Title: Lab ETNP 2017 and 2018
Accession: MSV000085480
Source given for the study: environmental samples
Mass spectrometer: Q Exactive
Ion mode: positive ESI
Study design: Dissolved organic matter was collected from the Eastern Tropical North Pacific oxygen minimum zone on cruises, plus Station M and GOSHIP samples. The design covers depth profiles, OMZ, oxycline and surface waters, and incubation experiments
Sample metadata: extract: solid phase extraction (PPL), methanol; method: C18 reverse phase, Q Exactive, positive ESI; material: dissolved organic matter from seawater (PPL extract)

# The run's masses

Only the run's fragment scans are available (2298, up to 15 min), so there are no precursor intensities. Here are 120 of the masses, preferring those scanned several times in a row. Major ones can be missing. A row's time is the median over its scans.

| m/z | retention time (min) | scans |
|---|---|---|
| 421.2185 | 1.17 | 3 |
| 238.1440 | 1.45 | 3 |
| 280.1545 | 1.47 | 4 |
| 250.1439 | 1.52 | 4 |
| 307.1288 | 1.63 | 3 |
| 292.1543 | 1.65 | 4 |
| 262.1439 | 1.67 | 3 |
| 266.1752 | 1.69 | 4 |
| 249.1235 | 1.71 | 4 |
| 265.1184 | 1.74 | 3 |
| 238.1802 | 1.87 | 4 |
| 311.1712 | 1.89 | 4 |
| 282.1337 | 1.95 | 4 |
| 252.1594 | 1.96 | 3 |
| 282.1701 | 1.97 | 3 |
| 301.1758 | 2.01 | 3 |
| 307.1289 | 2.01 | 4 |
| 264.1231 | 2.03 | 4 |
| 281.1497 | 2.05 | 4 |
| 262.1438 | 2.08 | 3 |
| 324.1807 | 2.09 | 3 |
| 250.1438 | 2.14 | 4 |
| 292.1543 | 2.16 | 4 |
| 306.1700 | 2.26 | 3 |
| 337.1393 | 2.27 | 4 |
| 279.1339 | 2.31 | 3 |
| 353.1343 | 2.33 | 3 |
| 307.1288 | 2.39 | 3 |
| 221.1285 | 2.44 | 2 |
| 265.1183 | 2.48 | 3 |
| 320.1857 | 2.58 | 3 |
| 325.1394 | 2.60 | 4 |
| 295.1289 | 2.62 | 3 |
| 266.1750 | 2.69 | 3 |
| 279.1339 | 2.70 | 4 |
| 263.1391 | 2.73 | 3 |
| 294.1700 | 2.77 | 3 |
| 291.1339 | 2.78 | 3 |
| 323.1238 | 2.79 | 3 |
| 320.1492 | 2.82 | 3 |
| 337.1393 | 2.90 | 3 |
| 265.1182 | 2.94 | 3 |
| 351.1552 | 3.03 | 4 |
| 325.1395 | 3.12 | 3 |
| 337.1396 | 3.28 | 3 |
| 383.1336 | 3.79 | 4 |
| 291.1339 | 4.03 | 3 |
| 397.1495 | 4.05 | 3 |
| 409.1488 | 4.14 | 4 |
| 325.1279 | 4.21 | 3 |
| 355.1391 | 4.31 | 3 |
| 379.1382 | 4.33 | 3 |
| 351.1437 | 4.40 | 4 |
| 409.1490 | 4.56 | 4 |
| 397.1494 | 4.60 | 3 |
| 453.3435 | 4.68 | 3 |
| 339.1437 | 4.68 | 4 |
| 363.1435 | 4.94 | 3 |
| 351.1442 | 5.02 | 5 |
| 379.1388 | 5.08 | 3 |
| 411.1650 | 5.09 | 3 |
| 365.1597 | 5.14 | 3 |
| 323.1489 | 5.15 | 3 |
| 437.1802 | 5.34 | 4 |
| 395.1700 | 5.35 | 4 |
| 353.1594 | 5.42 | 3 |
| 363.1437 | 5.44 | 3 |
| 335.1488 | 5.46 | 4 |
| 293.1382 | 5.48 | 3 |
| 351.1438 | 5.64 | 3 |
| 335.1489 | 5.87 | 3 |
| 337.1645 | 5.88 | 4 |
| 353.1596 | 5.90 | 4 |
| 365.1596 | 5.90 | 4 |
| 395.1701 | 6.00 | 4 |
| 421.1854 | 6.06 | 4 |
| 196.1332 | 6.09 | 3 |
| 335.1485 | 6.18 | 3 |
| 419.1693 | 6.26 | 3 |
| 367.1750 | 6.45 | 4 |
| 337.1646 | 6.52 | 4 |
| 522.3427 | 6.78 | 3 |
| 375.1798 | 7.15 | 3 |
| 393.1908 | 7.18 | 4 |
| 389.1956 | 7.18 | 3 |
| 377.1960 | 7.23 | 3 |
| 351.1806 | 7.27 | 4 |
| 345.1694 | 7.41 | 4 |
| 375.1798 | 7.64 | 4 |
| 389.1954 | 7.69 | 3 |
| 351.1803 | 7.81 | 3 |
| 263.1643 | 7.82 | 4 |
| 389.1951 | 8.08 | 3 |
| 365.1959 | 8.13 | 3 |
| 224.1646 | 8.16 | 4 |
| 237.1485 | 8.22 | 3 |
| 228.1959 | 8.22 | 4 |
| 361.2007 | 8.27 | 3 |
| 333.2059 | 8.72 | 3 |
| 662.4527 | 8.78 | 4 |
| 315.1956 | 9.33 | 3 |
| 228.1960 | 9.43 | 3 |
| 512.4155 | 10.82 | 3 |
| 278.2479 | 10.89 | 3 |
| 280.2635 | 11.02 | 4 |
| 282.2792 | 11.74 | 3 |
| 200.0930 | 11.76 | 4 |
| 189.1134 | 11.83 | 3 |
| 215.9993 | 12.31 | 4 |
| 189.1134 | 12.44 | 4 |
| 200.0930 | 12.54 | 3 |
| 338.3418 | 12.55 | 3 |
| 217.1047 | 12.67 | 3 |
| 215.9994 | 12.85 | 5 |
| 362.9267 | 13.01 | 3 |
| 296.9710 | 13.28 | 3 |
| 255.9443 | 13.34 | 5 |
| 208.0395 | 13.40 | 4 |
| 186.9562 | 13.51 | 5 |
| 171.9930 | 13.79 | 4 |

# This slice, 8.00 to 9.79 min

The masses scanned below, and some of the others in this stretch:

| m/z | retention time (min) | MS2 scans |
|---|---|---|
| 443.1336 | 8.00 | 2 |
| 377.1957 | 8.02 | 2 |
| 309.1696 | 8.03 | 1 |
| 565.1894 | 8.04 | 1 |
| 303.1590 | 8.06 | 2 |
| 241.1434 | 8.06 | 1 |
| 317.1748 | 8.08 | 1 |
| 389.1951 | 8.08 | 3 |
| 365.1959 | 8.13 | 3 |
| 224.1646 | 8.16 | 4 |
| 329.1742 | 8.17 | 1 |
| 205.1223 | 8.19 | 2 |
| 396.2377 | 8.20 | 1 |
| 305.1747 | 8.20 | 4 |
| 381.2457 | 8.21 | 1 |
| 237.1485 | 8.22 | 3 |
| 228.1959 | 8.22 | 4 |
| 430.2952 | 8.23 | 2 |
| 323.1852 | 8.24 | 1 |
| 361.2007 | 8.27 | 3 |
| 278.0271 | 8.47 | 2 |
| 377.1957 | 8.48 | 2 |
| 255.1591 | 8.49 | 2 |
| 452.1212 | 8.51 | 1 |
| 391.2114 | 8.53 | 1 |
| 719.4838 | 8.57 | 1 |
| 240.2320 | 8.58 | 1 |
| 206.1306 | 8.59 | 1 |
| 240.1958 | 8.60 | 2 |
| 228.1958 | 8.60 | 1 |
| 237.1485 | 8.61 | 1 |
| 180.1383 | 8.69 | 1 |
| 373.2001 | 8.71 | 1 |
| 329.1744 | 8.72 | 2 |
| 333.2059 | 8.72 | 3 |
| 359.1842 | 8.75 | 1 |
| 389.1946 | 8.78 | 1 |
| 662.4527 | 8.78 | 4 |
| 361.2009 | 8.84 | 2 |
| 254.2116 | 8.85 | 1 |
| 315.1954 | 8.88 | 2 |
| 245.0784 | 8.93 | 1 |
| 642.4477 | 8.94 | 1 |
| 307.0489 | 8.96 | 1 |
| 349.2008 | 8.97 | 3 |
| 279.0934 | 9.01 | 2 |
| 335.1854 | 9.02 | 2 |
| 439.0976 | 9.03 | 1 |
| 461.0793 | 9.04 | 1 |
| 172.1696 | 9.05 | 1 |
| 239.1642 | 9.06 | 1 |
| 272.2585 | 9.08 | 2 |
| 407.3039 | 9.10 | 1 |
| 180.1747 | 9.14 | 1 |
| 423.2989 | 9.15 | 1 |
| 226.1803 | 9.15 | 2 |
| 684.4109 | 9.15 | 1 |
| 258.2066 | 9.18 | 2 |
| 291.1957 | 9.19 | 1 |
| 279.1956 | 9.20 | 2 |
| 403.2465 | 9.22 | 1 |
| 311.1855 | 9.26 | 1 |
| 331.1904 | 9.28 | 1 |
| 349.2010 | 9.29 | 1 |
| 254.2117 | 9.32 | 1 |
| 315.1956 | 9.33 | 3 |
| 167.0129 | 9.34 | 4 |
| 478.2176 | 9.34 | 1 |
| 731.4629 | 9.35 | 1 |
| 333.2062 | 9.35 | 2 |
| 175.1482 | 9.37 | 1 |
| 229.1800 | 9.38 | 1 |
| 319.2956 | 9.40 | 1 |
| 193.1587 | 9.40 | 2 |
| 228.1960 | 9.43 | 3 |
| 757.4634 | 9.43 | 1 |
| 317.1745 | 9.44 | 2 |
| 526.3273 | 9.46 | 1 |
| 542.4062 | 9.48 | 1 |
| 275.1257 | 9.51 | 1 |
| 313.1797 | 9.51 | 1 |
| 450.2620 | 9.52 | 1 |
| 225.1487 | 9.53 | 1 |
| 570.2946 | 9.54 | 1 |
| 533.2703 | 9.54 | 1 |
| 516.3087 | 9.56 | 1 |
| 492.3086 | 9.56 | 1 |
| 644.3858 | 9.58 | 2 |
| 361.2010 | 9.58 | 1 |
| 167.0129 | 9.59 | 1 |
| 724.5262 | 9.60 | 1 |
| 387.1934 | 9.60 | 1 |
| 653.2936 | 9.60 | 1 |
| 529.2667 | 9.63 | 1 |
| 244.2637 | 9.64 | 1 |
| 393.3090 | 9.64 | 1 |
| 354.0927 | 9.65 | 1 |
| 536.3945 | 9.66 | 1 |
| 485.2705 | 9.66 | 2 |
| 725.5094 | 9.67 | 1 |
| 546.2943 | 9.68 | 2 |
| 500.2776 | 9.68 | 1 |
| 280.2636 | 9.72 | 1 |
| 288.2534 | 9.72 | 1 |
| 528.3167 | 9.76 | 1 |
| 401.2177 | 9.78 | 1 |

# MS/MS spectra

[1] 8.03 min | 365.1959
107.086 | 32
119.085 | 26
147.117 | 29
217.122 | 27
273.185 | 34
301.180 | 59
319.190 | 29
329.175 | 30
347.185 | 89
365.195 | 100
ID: Composition C20H29O6+; not identified further.
Peak assignments:
  m/z 365.195 C20H29O6+ (precursor)
  m/z 347.185 C20H27O5+ loss of H2O
  m/z 329.175 C20H25O4+ loss of 2 H2O
  m/z 319.190 C19H27O4+ loss of CH2O2
  m/z 301.180 C19H25O3+ loss of CH2O2 + H2O
  m/z 273.185 C18H25O2+ loss of C2H4O4
  m/z 217.122 C14H17O2+
  m/z 147.117 C11H15+
  m/z 119.085 C9H11+
  m/z 107.086 C8H11+

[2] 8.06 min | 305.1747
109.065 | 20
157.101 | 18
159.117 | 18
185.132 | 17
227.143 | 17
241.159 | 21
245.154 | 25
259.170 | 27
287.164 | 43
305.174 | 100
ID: Composition C18H25O4+; not identified further.
Peak assignments:
  m/z 305.174 C18H25O4+ (precursor)
  m/z 287.164 C18H23O3+ loss of H2O
  m/z 259.170 C17H23O2+ loss of CH2O2
  m/z 245.154 C16H21O2+ loss of C2H4O2
  m/z 241.159 C17H21O+ loss of CH2O2 + H2O
  m/z 227.143 C16H19O+ loss of C2H6O3
  m/z 185.132 C14H17+
  m/z 159.117 C12H15+
  m/z 157.101 C12H13+
  m/z 109.065 C7H9O+

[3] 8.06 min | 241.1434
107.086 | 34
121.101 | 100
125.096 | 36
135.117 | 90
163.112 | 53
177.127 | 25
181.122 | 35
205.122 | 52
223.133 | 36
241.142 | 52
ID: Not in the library, but it fragments like 3-Butylidene-6,7-dihydroxy-4,5,6,7-tetrahydro-2-benzofuran-1(3H)-one (CCC=Cc1oc(O)c2c1CCC(O)C2O) offset by +16.0313 = +CH4. (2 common, 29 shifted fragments) Formula C13H20O4, [M+H]+. The formula is firmer than the structure.
Peak assignments:
  m/z 241.142 C13H21O4+ (precursor)
  m/z 223.133 C13H19O3+ loss of H2O
  m/z 205.122 C13H17O2+ loss of 2 H2O
  m/z 181.122 C11H17O2+ loss of C2H4O2
  m/z 177.127 C12H17O+ loss of CH2O2 + H2O
  m/z 163.112 C11H15O+ loss of C2H6O3
  m/z 135.117 C10H15+
  m/z 125.096 C8H13O+
  m/z 121.101 C9H13+
  m/z 107.086 C8H11+

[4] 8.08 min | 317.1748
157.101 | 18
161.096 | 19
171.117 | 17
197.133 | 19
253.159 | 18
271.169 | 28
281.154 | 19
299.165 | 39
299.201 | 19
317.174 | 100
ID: Composition C19H25O4+; not identified further.
Peak assignments:
  m/z 317.174 C19H25O4+ (precursor)
  m/z 299.165 C19H23O3+ loss of H2O
  m/z 281.154 C19H21O2+ loss of 2 H2O
  m/z 271.169 C18H23O2+ loss of CH2O2
  m/z 253.159 C18H21O+ loss of CH2O2 + H2O
  m/z 197.133 C15H17+
  m/z 171.117 C13H15+
  m/z 161.096 C11H13O+
  m/z 157.101 C12H13+

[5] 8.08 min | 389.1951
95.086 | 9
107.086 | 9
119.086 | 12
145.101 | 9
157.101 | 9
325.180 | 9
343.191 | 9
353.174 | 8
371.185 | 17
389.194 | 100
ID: Composition C22H29O6+; not identified further.
Peak assignments:
  m/z 389.194 C22H29O6+ (precursor)
  m/z 371.185 C22H27O5+ loss of H2O
  m/z 353.174 C22H25O4+ loss of 2 H2O
  m/z 343.191 C21H27O4+ loss of CH2O2
  m/z 325.180 C21H25O3+ loss of CH2O2 + H2O
  m/z 157.101 C12H13+
  m/z 145.101 C11H13+
  m/z 119.086 C9H11+
  m/z 107.086 C8H11+
  m/z 95.086 C7H11+

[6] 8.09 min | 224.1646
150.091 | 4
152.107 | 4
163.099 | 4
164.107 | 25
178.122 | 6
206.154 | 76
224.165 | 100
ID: Ion C13H22NO2+, likely [M+H]+ of C13H21NO2; structure open.
Peak assignments:
  m/z 224.165 C13H22NO2+ (precursor)
  m/z 206.154 C13H20NO+ loss of H2O
  m/z 178.122 C11H16NO+ loss of C2H6O
  m/z 164.107 C10H14NO+ loss of C3H8O
  m/z 152.107 C9H14NO+ loss of C4H8O
  m/z 150.091 C9H12NO+ loss of C4H10O

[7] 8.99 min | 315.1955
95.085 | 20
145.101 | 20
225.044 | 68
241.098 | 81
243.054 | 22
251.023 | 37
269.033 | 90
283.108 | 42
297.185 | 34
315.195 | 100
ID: Composition C20H27O3+; not identified further.
Ranked candidates:
  4-Oxoretinoic acid, CC(C=CC1=C(C)C(=O)CCC1(C)C)=CC=CC(C)=CC(=O)O as [M+H]+ (0.11)
  dihydroxyretinoate, CC(C=CC1=C(C)C(O)CCC1(C)CO)=CC=CC(C)=CC(=O)O as [M+H-H2O]+ (0.05)
  Momilactone A, C=CC1(C)CCC2C(=CC3OC(=O)C4(C)C(=O)CCC2(C)C34)C1 as [M+H]+ (0.05)
  something else (0.79)
Peak assignments:
  m/z 315.195 C20H27O3+ (precursor)
  m/z 297.185 C20H25O2+ loss of H2O
  m/z 145.101 C11H13+
  m/z 95.085 C7H11+

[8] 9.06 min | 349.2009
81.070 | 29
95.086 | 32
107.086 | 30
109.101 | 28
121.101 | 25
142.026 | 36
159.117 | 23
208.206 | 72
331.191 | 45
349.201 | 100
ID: Composition C20H29O5+; not identified further.
Peak assignments:
  m/z 349.201 C20H29O5+ (precursor)
  m/z 331.191 C20H27O4+ loss of H2O
  m/z 159.117 C12H15+
  m/z 142.026 C6H6O4+•
  m/z 121.101 C9H13+
  m/z 109.101 C8H13+
  m/z 107.086 C8H11+
  m/z 95.086 C7H11+
  m/z 81.070 C6H9+

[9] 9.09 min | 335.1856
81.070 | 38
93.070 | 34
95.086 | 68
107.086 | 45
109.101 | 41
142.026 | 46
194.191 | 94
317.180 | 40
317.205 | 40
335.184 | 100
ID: Composition C19H27O5+; not identified further.
Peak assignments:
  m/z 335.184 C19H27O5+ (precursor)
  m/z 142.026 C6H6O4+•
  m/z 109.101 C8H13+
  m/z 107.086 C8H11+
  m/z 95.086 C7H11+
  m/z 93.070 C7H9+
  m/z 81.070 C6H9+

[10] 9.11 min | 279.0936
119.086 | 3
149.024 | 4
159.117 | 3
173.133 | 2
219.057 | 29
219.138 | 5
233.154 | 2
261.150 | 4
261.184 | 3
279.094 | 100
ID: Tentative composition C18H16OP+. A better scan would help confirm this.

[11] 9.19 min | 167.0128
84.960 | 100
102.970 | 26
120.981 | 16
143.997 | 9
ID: Reads as inorganic or metal-containing ion.

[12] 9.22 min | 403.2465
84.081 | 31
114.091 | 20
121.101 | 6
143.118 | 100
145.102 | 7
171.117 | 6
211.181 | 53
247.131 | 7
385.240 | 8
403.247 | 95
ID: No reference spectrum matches. Ranked ion formulas (unconfirmed): C20H31N6O3+, score 0.24. By mass alone: 171.117 C13H15+, 145.102 C11H13+, 143.118 C7H15N2O+, 121.101 C9H13+, 114.091 C6H12NO+, 84.081 C5H10N+. Possible markers: 84.081 (lysine or pipecolate immonium).

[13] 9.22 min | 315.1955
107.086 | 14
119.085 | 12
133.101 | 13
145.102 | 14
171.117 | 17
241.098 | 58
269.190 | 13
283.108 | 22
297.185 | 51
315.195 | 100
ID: Composition C20H27O3+; not identified further.
Peak assignments:
  m/z 315.195 C20H27O3+ (precursor)
  m/z 297.185 C20H25O2+ loss of H2O
  m/z 269.190 C19H25O+ loss of CH2O2
  m/z 171.117 C13H15+
  m/z 145.102 C11H13+
  m/z 133.101 C10H13+
  m/z 119.085 C9H11+
  m/z 107.086 C8H11+

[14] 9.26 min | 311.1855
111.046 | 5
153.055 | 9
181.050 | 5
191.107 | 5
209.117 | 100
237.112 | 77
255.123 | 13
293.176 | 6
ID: Ion C17H27O5+, likely [M+H]+ of C17H26O5; structure open.
Peak assignments:
  m/z 255.123 C13H19O5+ loss of C4H8
  m/z 237.112 C13H17O4+ loss of C4H10O
  m/z 209.117 C12H17O3+
  m/z 191.107 C12H15O2+
  m/z 181.050 C9H9O4+
  m/z 153.055 C8H9O3+

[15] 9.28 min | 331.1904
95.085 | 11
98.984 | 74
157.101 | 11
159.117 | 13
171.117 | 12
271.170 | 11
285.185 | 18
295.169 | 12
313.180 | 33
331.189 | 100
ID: Composition C20H27O4+; not identified further.
Peak assignments:
  m/z 331.189 C20H27O4+ (precursor)
  m/z 313.180 C20H25O3+ loss of H2O
  m/z 295.169 C20H23O2+ loss of 2 H2O
  m/z 285.185 C19H25O2+ loss of CH2O2
  m/z 271.170 C18H23O2+ loss of C2H4O2
  m/z 171.117 C13H15+
  m/z 159.117 C12H15+
  m/z 157.101 C12H13+
  m/z 95.085 C7H11+

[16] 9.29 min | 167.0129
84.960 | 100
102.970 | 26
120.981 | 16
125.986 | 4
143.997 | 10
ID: Reads as inorganic or metal-containing ion.

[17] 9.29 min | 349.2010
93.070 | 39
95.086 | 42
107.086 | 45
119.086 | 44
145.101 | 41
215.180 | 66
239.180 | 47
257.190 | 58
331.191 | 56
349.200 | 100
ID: Ion C20H29O5+, likely [M+H]+ of C20H28O5; structure open. A better scan would help confirm this.
Peak assignments:
  m/z 349.200 C20H29O5+ (precursor)
  m/z 331.191 C20H27O4+ loss of H2O
  m/z 257.190 C18H25O+ loss of C2H4O4
  m/z 239.180 C18H23+
  m/z 215.180 C16H23+
  m/z 145.101 C11H13+
  m/z 119.086 C9H11+
  m/z 107.086 C8H11+
  m/z 95.086 C7H11+
  m/z 93.070 C7H9+

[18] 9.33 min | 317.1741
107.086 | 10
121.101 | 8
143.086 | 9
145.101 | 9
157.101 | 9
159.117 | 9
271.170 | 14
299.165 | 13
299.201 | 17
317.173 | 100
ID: Composition C19H25O4+; not identified further.
Peak assignments:
  m/z 317.173 C19H25O4+ (precursor)
  m/z 299.165 C19H23O3+ loss of H2O
  m/z 271.170 C18H23O2+ loss of CH2O2
  m/z 159.117 C12H15+
  m/z 157.101 C12H13+
  m/z 145.101 C11H13+
  m/z 143.086 C11H11+
  m/z 121.101 C9H13+
  m/z 107.086 C8H11+

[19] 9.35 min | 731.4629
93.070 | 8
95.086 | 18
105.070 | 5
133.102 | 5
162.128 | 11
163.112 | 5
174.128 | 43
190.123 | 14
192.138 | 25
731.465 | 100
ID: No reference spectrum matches. No formula scored well. By mass alone: 174.128 C12H16N+, 162.128 C11H16N+, 105.070 C8H9+, 95.086 C7H11+, 93.070 C7H9+.

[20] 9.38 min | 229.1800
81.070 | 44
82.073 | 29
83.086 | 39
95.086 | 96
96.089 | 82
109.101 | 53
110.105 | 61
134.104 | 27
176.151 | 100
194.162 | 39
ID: Ion C13H25O3+, likely [M+H]+ of C13H24O3; structure open. Much of the strong signal is not assigned to this ion.

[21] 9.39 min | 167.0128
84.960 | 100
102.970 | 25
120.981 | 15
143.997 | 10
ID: Reads as inorganic or metal-containing ion.

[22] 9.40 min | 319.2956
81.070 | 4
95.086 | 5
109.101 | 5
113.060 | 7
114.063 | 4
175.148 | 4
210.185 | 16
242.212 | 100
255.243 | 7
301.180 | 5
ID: Tentative composition C17H39N2O3+. This ion alone may not settle the call.
Peak assignments:
  m/z 255.243 C15H31N2O+
  m/z 242.212 C14H28NO2+
  m/z 175.148 C13H19+
  m/z 113.060 C6H9O2+
  m/z 109.101 C8H13+
  m/z 95.086 C7H11+
  m/z 81.070 C6H9+

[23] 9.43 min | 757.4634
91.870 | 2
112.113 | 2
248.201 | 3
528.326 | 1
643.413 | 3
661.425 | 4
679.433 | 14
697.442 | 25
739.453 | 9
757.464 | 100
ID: Ion C42H65N2O10+, likely [M+H]+ of C42H64N2O10; structure open.
Ranked candidates for C42H64N2O10 [M+H]+:
  CNCCNCC1(O)C2OC(=O)C=C2C2C(CC3(O)C2(C)CCC2C3(O)CC3CC(C(C)C4CCCC4)CCC4C(O)CCC2(C=O)C34OC(C)=O)C1O (in silico) (0.05)
  CNCCNCC1(O)C2OC(=O)C=C2C2C(CC3(OC(C)=O)C2(C)CCC2C3(O)CC3CC(C(C)C4CCCC4)CCC4C(O)CCC2(C=O)C34O)C1O (in silico) (0.03)
  CNCCNCC1(O)C2OC(=O)C=C2C2C(CC3(O)C2(C)CCC2C3(O)CC3CC(C(C)C4CCCC4)CCC4C(OC(C)=O)CCC2(C=O)C34O)C1O (in silico) (0.03)
  something else (0.89)
Peak assignments:
  m/z 757.464 C42H65N2O10+ (precursor)
  m/z 739.453 C42H63N2O9+ loss of H2O
  m/z 697.442 C40H61N2O8+ loss of C2H4O2
  m/z 679.433 C40H59N2O7+ loss of C2H6O3
  m/z 643.413 C40H55N2O5+
  m/z 248.201 C16H26NO+
  m/z 112.113 C7H14N+

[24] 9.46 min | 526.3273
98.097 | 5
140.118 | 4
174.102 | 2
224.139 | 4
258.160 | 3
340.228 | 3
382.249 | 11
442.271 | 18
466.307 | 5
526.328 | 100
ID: Ion C30H44N3O5+, likely [M+H]+ of C30H43N3O5; structure open.
Peak assignments:
  m/z 526.328 C30H44N3O5+ (precursor)
  m/z 466.307 C28H40N3O3+ loss of C2H4O2
  m/z 442.271 C25H36N3O4+ loss of C5H8O
  m/z 382.249 C23H32N3O2+
  m/z 340.228 C22H30NO2+
  m/z 258.160 C15H20N3O+
  m/z 224.139 C11H18N3O2+
  m/z 174.102 C10H12N3+
  m/z 140.118 C7H14N3+
  m/z 98.097 C6H12N+

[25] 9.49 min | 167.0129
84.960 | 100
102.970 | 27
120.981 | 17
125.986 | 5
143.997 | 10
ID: Reads as inorganic or metal-containing ion.

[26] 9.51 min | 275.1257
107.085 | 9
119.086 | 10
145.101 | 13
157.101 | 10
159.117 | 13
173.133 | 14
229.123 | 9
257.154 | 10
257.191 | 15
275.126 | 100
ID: Ion C14H20NaO4+, likely [M+Na]+ of C14H20O4; structure open.
Peak assignments:
  m/z 275.126 C14H20NaO4+ (precursor)
  m/z 173.133 C13H17+
  m/z 159.117 C12H15+
  m/z 157.101 C12H13+
  m/z 145.101 C11H13+
  m/z 119.086 C9H11+
  m/z 107.085 C8H11+

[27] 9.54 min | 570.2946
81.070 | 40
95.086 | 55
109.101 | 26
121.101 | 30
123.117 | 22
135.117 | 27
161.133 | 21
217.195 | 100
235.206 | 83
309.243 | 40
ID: Ion C25H48NO11S+, likely [M+NH4]+ of C25H44O11S; structure open.
Peak assignments:
  m/z 309.243 C19H33O3+
  m/z 235.206 C16H27O+
  m/z 217.195 C16H25+
  m/z 161.133 C12H17+
  m/z 135.117 C10H15+
  m/z 123.117 C9H15+
  m/z 121.101 C9H13+
  m/z 109.101 C8H13+
  m/z 95.086 C7H11+
  m/z 81.070 C6H9+

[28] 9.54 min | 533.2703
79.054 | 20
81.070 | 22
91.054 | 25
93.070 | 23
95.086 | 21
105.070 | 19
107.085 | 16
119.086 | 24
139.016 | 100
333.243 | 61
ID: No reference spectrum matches. No formula scored well. By mass alone: 119.086 C9H11+, 107.085 C8H11+, 105.070 C8H9+, 95.086 C7H11+, 93.070 C7H9+, 91.054 C7H7+, 81.070 C6H9+, 79.054 C6H7+. Possible markers: 91.054 (benzyl or tropylium).

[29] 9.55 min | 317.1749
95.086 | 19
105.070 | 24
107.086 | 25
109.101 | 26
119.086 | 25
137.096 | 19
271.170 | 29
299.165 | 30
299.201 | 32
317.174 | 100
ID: Ion C19H25O4+, likely [M+H]+ of C19H24O4; structure open.
Peak assignments:
  m/z 317.174 C19H25O4+ (precursor)
  m/z 299.165 C19H23O3+ loss of H2O
  m/z 271.170 C18H23O2+ loss of CH2O2
  m/z 137.096 C9H13O+
  m/z 119.086 C9H11+
  m/z 109.101 C8H13+
  m/z 107.086 C8H11+
  m/z 105.070 C8H9+
  m/z 95.086 C7H11+

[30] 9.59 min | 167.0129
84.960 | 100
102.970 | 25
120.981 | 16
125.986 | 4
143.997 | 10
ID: Reads as inorganic or metal-containing ion.

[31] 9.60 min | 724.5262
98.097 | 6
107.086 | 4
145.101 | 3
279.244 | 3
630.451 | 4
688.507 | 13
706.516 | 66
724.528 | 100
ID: Tentative composition C43H70N3O6+.
Ranked candidates for C43H69N3O6 [M+H]+:
  CCCCCC1C=CC(CCCCCC(C(=O)O)C(O)CCC2(O)CC(Cc3ccnc(N)c3)CC2C(O)C2=NC=C(C(C)CC(C)C)C2)C(O)C1 (0.27)
  something else (0.73)
Peak assignments:
  m/z 724.528 C43H70N3O6+ (precursor)
  m/z 706.516 C43H68N3O5+ loss of H2O
  m/z 688.507 C43H66N3O4+ loss of 2 H2O
  m/z 630.451 C41H60NO4+
  m/z 279.244 C17H31N2O+
  m/z 145.101 C11H13+
  m/z 107.086 C8H11+
  m/z 98.097 C6H12N+

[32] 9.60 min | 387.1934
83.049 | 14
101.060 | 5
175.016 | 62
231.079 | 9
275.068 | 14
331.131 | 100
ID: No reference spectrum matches. Ranked ion formulas (unconfirmed): C19H32O6P+, score 0.30. Precursor loses C4H8 to 331.131. By mass alone: 101.060 C5H9O2+, 83.049 C5H7O+.

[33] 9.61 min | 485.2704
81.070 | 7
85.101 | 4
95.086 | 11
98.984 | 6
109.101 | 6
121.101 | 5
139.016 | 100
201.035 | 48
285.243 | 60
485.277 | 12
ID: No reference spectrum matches. No formula scored well. By mass alone: 121.101 C9H13+, 109.101 C8H13+, 95.086 C7H11+, 81.070 C6H9+.

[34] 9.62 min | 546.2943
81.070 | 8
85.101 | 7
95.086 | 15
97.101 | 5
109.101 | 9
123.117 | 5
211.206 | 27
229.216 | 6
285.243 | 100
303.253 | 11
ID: A weak lead: SQMG 14:0, C23H44O11S, [M+NH4]+.
Peak assignments:
  m/z 303.253 C17H35O4+
  m/z 285.243 C17H33O3+
  m/z 229.216 C14H29O2+
  m/z 211.206 C14H27O+
  m/z 123.117 C9H15+
  m/z 109.101 C8H13+
  m/z 97.101 C7H13+
  m/z 95.086 C7H11+
  m/z 85.101 C6H13+
  m/z 81.070 C6H9+

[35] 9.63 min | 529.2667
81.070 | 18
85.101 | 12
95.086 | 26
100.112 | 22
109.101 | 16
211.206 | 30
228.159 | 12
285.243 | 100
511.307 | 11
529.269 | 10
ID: Comes out with scan 34, and together they fit one molecule, C23H44O11S, as [M+NH4]+ there and [M+H]+ here. Likely the lipid SQMG 14:0 (C23H44O11S, [M+H]+).
Peak assignments:
  m/z 529.269 C23H45O11S+ (precursor)
  m/z 285.243 C17H33O3+
  m/z 211.206 C14H27O+
  m/z 109.101 C8H13+
  m/z 95.086 C7H11+
  m/z 85.101 C6H13+
  m/z 81.070 C6H9+

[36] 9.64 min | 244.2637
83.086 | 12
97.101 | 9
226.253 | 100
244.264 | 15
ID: A weak lead: SPB 15:0;O, C15H33NO, [M+H]+.
Peak assignments:
  m/z 244.264 C15H34NO+ (precursor)
  m/z 226.253 C15H32N+ loss of H2O
  m/z 97.101 C7H13+
  m/z 83.086 C6H11+

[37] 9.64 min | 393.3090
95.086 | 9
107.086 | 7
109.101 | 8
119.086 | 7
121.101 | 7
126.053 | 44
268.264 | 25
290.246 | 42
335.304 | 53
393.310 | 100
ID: Tentatively Myristamidopropyl betaine, CCCCCCCCCCCCCC(=O)NCCC[N+](C)(C)CC(=O)[O-] or a related isomer (C21H42N2O3, [M+Na]+). Likely class: Carboxylic acids and derivatives.
Peak assignments:
  m/z 393.310 C21H42N2NaO3+ (precursor)
  m/z 335.304 C19H40N2NaO+ loss of C2H2O2
  m/z 290.246 C17H33NNaO+
  m/z 268.264 C17H34NO+
  m/z 126.053 C4H9NNaO2+
  m/z 121.101 C9H13+
  m/z 119.086 C9H11+
  m/z 109.101 C8H13+
  m/z 107.086 C8H11+
  m/z 95.086 C7H11+

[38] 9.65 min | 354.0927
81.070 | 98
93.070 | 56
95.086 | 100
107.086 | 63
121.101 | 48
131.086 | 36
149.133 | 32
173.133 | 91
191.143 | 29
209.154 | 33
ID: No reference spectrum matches. Ranked ion formulas (unconfirmed): C17H21ClNO3S+, score 0.41. By mass alone: 149.133 C11H17+, 131.086 C10H11+, 121.101 C9H13+, 107.086 C8H11+, 95.086 C7H11+, 93.070 C7H9+, 81.070 C6H9+.

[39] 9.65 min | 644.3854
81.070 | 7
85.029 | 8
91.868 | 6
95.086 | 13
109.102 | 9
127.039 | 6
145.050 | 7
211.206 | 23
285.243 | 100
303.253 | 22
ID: Tentative composition C29H58NO14+.
Peak assignments:
  m/z 303.253 C17H35O4+
  m/z 285.243 C17H33O3+
  m/z 211.206 C14H27O+
  m/z 145.050 C6H9O4+
  m/z 127.039 C6H7O3+
  m/z 109.102 C8H13+
  m/z 95.086 C7H11+
  m/z 85.029 C4H5O2+
  m/z 81.070 C6H9+

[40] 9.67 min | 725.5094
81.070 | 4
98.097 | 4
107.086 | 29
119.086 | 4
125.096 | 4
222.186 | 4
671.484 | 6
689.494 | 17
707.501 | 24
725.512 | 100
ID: Ion C43H69N2O7+, likely [M+H]+ of C43H68N2O7; structure open.
Peak assignments:
  m/z 725.512 C43H69N2O7+ (precursor)
  m/z 707.501 C43H67N2O6+ loss of H2O
  m/z 222.186 C14H24NO+
  m/z 125.096 C8H13O+
  m/z 119.086 C9H11+
  m/z 107.086 C8H11+
  m/z 98.097 C6H12N+
  m/z 81.070 C6H9+

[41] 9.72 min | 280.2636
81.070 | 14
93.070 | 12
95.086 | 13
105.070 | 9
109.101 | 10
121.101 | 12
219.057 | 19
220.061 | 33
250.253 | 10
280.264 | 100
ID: Tentative composition C18H34NO+.
Peak assignments:
  m/z 280.264 C18H34NO+ (precursor)
  m/z 250.253 C17H32N+ loss of CH2O
  m/z 121.101 C9H13+
  m/z 109.101 C8H13+
  m/z 105.070 C8H9+
  m/z 95.086 C7H11+
  m/z 93.070 C7H9+
  m/z 81.070 C6H9+

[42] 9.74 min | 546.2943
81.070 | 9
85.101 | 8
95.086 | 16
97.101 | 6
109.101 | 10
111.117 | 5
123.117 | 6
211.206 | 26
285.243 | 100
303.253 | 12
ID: Appears at about the same time as scan 35, and together they fit one molecule, C23H44O11S, as [M+H]+ there and [M+NH4]+ here. A weak lead: SQMG 14:0, C23H44O11S, [M+NH4]+.
Peak assignments:
  m/z 303.253 C17H35O4+
  m/z 285.243 C17H33O3+
  m/z 211.206 C14H27O+
  m/z 123.117 C9H15+
  m/z 111.117 C8H15+
  m/z 109.101 C8H13+
  m/z 97.101 C7H13+
  m/z 95.086 C7H11+
  m/z 85.101 C6H13+
  m/z 81.070 C6H9+

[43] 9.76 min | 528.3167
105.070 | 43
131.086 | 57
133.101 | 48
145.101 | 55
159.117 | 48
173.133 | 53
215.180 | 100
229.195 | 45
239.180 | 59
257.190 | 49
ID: Tentative composition C27H46NO9+.
Peak assignments:
  m/z 257.190 C18H25O+
  m/z 239.180 C18H23+
  m/z 229.195 C17H25+
  m/z 215.180 C16H23+
  m/z 173.133 C13H17+
  m/z 159.117 C12H15+
  m/z 145.101 C11H13+
  m/z 133.101 C10H13+
  m/z 131.086 C10H11+
  m/z 105.070 C8H9+

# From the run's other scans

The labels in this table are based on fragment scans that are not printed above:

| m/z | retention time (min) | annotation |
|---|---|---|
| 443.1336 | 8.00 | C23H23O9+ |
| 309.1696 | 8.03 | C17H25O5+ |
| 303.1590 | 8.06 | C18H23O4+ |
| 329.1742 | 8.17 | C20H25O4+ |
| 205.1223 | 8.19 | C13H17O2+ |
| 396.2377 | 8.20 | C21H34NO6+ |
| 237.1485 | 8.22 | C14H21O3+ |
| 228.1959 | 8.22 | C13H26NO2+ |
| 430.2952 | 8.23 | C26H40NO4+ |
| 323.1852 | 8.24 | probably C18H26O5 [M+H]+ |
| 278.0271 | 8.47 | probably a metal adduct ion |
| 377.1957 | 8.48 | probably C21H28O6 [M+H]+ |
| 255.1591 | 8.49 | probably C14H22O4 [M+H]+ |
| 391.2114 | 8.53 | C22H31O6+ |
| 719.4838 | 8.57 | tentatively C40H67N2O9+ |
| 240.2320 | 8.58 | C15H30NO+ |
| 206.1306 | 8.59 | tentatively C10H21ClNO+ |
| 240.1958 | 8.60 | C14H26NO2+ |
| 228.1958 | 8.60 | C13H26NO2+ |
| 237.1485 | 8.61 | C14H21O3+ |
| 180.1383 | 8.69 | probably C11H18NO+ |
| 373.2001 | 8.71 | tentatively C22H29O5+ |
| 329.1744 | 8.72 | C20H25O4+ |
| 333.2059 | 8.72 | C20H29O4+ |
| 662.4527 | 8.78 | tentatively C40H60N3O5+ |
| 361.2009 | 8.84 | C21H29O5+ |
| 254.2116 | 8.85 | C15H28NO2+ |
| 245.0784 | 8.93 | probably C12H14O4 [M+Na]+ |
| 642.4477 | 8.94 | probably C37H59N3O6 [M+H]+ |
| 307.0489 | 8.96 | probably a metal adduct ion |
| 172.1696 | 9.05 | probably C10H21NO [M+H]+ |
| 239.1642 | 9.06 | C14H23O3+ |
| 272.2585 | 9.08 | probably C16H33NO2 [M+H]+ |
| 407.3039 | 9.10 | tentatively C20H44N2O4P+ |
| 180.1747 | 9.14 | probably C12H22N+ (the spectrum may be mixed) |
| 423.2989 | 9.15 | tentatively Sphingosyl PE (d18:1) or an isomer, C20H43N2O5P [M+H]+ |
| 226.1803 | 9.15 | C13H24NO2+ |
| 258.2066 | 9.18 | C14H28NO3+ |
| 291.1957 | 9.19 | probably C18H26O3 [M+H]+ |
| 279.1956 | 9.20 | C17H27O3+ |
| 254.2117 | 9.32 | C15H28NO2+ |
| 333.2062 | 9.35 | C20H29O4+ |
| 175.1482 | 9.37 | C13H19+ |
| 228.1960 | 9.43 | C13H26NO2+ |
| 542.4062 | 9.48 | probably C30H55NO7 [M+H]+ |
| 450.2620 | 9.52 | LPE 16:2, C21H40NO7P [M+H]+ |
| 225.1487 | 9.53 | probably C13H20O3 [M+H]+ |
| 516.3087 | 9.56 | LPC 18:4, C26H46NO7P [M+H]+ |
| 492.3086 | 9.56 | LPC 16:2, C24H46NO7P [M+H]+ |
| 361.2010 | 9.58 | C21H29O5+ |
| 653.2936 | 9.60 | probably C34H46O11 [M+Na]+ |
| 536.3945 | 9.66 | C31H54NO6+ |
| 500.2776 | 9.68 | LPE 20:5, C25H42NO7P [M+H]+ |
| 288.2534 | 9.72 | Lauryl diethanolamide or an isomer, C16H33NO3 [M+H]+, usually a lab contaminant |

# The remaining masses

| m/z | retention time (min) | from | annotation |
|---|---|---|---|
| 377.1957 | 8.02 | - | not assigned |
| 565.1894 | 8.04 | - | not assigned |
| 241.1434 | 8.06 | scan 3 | probably C13H20O4 [M+H]+ |
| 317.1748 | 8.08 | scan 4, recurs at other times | C19H25O4+ (perhaps background, or a peak's tail) |
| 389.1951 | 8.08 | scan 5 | C22H29O6+ |
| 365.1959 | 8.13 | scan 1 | C20H29O6+ |
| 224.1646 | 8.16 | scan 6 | probably C13H21NO2 [M+H]+ |
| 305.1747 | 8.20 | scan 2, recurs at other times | C18H25O4+ (perhaps background, or a peak's tail) |
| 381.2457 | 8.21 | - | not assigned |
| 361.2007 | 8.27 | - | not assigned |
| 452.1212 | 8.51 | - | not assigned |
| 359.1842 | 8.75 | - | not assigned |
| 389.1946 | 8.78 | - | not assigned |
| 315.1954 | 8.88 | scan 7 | C20H27O3+ |
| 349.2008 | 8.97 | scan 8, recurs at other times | C20H29O5+ (perhaps background, or a peak's tail) |
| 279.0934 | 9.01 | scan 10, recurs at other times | tentatively C18H16OP+ (perhaps background, or a peak's tail) |
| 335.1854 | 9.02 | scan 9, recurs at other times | C19H27O5+ (perhaps background, or a peak's tail) |
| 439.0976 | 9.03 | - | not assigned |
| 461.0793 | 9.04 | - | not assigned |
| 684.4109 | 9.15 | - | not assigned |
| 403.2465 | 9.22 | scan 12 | not assigned |
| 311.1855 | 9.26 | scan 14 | probably C17H26O5 [M+H]+ |
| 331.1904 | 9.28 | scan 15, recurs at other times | C20H27O4+ (perhaps background, or a peak's tail) |
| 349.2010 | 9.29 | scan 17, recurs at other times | probably C20H28O5 [M+H]+ (perhaps background, or a peak's tail) |
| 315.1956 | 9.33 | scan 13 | C20H27O3+ |
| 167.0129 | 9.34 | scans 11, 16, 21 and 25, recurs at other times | probably an inorganic or metal-containing ion (perhaps background, or a peak's tail) |
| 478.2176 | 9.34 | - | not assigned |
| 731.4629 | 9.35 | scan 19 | not assigned |
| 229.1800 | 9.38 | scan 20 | probably C13H24O3 [M+H]+ (the spectrum may be mixed) |
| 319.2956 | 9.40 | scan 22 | tentatively C17H39N2O3+ |
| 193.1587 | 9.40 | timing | probably [M+H-2H2O]+ of the molecule that gives 229.1800 (C13H24O3) |
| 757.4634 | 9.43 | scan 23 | probably C42H64N2O10 [M+H]+ |
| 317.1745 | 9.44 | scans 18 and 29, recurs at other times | probably C19H24O4 [M+H]+ (perhaps background, or a peak's tail) |
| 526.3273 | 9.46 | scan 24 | probably C30H43N3O5 [M+H]+ |
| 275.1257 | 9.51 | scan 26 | probably C14H20O4 [M+Na]+ |
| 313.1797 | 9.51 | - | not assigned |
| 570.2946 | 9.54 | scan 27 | probably C25H44O11S [M+NH4]+ |
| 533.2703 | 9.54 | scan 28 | not assigned |
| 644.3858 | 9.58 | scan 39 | tentatively C29H58NO14+ |
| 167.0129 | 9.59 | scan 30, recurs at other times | probably an inorganic or metal-containing ion (perhaps background, or a peak's tail) |
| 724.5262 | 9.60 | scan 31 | tentatively C43H70N3O6+ |
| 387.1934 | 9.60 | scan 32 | not assigned |
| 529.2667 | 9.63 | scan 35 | likely SQMG 14:0, C23H44O11S [M+H]+ |
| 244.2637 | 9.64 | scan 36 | tentatively SPB 15:0;O, C15H33NO [M+H]+ |
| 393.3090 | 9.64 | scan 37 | tentatively Myristamidopropyl betaine or an isomer, C21H42N2O3 [M+Na]+, usually a lab contaminant |
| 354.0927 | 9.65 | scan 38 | not assigned |
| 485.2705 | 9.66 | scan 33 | not assigned |
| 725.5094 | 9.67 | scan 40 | probably C43H68N2O7 [M+H]+ |
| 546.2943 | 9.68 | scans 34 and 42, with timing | probably [M+NH4]+ of the molecule that gives 529.2667 (likely SQMG 14:0) |
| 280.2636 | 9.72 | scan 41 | tentatively C18H34NO+ |
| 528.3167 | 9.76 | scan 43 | tentatively C27H46NO9+ |
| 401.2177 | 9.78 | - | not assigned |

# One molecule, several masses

- At 9.38 min, 2 masses probably come from one molecule, C13H24O3: 229.1800 [M+H]+ and 193.1587 [M+H-2H2O]+.
- At 9.63 min, 2 masses probably come from one molecule, likely SQMG 14:0 (C23H44O11S): 529.2667 [M+H]+ and 546.2943 [M+NH4]+.